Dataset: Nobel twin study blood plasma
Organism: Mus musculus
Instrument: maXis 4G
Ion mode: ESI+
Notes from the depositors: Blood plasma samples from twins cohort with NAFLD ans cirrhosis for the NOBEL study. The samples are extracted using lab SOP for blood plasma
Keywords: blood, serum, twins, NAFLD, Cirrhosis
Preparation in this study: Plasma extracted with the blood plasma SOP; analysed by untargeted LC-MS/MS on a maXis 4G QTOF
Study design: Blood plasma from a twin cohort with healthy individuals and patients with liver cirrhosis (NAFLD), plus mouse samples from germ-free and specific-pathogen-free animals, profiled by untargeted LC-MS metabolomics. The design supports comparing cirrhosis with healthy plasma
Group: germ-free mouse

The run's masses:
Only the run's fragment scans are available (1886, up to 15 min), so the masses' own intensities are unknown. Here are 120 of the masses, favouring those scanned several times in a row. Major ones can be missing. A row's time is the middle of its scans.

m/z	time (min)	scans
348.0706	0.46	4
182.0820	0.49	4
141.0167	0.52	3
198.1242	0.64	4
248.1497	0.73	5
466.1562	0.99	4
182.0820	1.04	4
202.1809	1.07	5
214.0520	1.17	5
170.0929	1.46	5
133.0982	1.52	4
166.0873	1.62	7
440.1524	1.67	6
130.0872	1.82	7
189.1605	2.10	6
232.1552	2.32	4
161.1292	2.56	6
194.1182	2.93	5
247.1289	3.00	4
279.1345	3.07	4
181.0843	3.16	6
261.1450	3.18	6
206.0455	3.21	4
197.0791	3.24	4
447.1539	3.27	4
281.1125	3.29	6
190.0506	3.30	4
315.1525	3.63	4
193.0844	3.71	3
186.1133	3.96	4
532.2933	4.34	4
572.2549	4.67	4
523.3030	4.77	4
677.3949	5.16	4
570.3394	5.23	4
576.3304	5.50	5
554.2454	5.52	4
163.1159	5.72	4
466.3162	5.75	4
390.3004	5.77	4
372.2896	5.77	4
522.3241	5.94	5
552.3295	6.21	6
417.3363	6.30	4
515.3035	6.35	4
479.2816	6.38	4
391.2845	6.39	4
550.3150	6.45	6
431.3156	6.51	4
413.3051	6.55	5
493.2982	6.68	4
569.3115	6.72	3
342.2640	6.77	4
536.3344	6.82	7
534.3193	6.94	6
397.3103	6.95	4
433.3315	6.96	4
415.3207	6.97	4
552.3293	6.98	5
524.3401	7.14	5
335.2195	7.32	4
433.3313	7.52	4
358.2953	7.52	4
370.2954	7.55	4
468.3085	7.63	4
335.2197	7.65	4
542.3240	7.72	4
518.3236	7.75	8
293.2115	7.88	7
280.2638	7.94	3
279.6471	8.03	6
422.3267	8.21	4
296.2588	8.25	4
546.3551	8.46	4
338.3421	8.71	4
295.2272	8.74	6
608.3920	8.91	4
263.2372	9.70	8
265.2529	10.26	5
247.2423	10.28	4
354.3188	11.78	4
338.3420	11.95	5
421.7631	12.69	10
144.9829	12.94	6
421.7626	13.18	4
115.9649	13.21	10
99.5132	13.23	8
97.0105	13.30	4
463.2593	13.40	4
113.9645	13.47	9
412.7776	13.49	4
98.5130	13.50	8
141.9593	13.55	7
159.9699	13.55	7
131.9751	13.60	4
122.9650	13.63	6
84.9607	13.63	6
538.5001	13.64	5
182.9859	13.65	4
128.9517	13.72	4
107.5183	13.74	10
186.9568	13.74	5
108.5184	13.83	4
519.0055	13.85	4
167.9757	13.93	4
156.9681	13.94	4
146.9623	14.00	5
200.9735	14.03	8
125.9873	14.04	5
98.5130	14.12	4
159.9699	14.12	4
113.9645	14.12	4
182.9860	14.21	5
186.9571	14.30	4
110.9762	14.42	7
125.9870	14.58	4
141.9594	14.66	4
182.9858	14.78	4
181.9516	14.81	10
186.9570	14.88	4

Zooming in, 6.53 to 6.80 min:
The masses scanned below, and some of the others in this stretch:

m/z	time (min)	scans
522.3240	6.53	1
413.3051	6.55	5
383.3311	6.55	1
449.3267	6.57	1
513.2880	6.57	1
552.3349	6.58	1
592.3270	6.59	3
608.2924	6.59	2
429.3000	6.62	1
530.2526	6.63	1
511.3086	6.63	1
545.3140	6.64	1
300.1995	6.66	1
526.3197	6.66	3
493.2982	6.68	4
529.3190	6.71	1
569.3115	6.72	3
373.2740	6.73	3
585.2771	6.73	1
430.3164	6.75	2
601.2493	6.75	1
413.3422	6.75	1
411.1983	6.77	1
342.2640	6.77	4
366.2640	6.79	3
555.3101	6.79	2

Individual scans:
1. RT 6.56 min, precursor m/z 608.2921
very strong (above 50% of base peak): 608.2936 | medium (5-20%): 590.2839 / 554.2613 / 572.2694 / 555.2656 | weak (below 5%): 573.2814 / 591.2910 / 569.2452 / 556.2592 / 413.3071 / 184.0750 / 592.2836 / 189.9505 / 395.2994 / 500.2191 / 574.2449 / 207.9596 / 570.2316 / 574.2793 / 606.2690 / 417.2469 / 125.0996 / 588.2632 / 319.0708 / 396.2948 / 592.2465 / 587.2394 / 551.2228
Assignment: Losses from the precursor: H2O to 590.2839, 3 H2O to 554.2613.

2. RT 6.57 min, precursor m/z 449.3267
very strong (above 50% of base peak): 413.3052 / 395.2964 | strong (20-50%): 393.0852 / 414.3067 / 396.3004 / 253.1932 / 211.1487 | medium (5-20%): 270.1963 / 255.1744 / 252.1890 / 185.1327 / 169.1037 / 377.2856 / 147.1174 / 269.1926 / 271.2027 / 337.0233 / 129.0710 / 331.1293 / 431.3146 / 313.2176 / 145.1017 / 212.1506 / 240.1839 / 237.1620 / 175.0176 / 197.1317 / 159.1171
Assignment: Tentative composition C27H45O5+. Another ion of the same compound would help confirm this.

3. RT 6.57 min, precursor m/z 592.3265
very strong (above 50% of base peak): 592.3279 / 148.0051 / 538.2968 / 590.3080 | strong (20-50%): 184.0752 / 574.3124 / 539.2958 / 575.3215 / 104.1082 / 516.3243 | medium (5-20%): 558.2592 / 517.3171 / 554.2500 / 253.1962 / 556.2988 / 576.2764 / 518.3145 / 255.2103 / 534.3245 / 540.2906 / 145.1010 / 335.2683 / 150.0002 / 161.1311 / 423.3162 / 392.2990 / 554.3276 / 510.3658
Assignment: Losses from the precursor: 3 H2O to 538.2968. By mass alone: 104.1082 C5H14NO+. Possible markers: 104.1082 (choline).

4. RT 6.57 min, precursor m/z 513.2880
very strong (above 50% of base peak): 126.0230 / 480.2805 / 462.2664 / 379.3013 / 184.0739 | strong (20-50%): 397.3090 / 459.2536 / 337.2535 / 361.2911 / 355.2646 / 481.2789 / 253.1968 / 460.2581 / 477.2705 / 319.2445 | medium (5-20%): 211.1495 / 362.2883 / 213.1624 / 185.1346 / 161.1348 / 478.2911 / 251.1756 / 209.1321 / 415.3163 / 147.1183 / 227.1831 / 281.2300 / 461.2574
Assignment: Losses from the precursor: 2 H2O to 477.2705. By mass alone: 147.1183 C11H15+.

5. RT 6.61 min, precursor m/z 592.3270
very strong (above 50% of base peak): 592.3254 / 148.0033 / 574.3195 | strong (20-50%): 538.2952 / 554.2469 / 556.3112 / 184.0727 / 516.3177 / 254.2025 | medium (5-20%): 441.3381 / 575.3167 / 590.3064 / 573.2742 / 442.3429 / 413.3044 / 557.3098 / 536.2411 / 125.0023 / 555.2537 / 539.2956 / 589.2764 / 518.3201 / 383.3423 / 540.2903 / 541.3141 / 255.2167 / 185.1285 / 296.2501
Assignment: Losses from the precursor: H2O to 574.3195, 2 H2O to 556.3112.

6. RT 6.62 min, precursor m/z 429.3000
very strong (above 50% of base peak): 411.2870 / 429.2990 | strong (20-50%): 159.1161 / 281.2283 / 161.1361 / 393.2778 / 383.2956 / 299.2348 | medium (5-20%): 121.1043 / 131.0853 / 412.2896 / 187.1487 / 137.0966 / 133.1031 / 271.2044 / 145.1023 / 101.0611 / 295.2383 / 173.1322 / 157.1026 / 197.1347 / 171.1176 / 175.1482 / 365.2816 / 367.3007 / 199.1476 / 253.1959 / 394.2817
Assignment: Losses from the precursor: CH2O2 to 383.2956. By mass alone: 171.1176 C13H15+, 157.1026 C12H13+, 145.1023 C11H13+, 101.0611 C5H9O2+.

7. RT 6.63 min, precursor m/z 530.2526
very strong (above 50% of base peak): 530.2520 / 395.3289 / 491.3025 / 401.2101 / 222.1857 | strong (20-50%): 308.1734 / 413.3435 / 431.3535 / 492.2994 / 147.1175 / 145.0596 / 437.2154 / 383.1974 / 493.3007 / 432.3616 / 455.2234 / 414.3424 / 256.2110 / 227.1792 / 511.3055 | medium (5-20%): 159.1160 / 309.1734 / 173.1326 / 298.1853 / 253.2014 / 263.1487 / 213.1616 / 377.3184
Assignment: Losses from the precursor: C2H5NO2 to 455.2234. By mass alone: 173.1326 C13H17+, 147.1175 C11H15+.

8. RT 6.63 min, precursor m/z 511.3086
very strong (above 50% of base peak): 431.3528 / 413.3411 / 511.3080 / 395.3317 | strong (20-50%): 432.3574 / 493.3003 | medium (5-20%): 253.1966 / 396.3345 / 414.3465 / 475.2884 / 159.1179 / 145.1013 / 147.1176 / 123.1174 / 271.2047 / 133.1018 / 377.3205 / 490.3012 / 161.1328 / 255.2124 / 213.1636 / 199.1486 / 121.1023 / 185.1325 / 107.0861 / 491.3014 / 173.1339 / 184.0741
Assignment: Losses from the precursor: H2O to 493.3003, 2 H2O to 475.2884, SO3 to 431.3528. By mass alone: 159.1179 C12H15+, 147.1176 C11H15+, 145.1013 C11H13+, 133.1018 C10H13+, 123.1174 C9H15+.

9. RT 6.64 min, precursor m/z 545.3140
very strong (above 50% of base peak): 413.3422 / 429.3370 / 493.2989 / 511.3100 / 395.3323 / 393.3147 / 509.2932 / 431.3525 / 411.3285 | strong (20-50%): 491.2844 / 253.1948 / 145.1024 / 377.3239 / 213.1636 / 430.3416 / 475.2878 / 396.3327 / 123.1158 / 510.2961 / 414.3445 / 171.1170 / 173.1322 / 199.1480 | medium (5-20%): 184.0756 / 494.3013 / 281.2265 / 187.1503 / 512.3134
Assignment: The ion is C28H49O8S+. This scan alone may not settle the call.

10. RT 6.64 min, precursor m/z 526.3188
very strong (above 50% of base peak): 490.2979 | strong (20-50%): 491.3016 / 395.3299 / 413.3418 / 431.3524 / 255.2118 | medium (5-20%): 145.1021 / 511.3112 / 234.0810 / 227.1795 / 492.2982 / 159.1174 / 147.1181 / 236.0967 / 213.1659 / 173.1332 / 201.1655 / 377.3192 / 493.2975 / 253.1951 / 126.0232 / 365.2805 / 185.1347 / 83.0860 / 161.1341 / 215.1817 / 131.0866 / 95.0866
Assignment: Tentative composition C28H48NO6S+. This scan alone may not settle the call.

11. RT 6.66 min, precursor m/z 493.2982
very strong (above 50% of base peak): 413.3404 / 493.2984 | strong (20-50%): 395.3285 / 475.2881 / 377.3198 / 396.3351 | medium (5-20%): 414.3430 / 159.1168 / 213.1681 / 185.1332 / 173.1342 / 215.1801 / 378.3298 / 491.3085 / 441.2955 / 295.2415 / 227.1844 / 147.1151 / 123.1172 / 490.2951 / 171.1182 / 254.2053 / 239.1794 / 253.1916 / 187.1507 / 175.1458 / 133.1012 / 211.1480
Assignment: Tentative composition C28H45O5S+. This scan alone may not settle the call.

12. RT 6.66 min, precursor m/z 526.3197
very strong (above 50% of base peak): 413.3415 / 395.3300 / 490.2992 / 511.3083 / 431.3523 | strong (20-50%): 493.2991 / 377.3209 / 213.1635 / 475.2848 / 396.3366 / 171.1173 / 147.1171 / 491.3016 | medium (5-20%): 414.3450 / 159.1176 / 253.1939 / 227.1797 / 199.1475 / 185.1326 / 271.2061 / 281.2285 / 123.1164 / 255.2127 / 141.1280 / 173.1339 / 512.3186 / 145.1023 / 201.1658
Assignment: The ion is C28H48NO6S+. This scan alone may not settle the call.

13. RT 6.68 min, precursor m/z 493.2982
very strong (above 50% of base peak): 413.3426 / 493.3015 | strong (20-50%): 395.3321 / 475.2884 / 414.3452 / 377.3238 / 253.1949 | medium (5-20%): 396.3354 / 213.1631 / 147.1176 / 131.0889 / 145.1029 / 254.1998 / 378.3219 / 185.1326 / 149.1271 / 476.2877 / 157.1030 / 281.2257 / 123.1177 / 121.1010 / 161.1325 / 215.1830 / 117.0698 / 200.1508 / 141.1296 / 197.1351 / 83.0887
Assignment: Tentative composition C28H45O5S+. This scan alone may not settle the call.

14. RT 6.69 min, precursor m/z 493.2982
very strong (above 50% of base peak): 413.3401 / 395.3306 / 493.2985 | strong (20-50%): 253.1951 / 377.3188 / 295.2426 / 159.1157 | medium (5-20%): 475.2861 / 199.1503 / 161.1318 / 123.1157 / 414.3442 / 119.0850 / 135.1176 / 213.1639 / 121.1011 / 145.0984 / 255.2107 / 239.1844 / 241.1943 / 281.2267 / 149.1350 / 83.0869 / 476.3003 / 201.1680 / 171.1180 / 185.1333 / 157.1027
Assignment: Tentative composition C28H45O5S+. This scan alone may not settle the call.

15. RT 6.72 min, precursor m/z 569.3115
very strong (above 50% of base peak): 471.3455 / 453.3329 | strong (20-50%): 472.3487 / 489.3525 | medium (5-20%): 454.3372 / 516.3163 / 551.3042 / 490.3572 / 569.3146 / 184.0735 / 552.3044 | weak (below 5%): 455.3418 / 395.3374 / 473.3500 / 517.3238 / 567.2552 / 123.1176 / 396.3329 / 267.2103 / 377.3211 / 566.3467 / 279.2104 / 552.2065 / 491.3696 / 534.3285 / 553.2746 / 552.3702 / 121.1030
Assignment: Ion C28H50NaO8S+, likely [M+Na]+ of C28H50O8S; structure open.

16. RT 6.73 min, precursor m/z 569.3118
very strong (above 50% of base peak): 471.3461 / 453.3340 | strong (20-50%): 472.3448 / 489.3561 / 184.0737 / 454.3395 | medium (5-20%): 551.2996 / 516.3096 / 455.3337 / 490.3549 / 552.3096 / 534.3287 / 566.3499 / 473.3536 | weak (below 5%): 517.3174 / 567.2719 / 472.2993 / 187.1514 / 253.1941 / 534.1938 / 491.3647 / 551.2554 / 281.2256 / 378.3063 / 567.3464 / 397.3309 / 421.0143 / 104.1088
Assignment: Assigned product ions: 489.3561 C28H50NaO5+, 471.3461 C28H48NaO4+. Ion C28H50NaO8S+, likely [M+Na]+ of C28H50O8S; structure open.

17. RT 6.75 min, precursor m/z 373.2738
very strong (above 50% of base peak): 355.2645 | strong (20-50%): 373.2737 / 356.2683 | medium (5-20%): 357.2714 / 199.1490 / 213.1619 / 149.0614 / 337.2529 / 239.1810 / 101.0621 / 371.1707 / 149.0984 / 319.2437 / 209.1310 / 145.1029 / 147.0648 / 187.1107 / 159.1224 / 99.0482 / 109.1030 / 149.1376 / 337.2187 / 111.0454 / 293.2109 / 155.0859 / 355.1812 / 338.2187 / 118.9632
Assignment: The ion is C24H37O3+.

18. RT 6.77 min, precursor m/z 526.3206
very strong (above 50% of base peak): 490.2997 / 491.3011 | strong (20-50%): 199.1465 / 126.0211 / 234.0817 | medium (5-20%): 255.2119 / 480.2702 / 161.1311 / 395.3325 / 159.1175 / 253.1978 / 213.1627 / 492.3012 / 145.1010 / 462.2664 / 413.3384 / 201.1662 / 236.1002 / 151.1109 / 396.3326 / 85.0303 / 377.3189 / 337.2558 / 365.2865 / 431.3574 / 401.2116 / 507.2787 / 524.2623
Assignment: Tentative composition C28H48NO6S+. This scan alone may not settle the call.

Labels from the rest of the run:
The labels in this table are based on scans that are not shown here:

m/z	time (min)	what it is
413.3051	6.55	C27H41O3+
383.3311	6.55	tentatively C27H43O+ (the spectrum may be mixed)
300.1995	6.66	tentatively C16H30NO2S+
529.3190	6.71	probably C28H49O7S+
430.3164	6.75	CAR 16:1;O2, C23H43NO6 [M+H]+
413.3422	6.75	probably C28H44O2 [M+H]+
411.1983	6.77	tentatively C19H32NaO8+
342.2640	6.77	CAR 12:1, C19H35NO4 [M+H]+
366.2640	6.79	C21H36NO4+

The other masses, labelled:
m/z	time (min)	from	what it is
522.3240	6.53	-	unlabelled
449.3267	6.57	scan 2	tentatively C27H45O5+
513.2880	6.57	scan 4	unlabelled
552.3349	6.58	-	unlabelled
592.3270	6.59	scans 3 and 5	unlabelled
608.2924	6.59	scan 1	unlabelled
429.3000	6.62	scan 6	unlabelled
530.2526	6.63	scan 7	unlabelled
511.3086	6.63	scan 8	unlabelled
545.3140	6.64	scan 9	probably C28H49O8S+
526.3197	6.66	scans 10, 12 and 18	tentatively C28H48NO6S+
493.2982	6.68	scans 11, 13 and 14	tentatively C28H45O5S+
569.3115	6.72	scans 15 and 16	probably C28H50O8S [M+Na]+
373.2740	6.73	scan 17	C24H37O3+
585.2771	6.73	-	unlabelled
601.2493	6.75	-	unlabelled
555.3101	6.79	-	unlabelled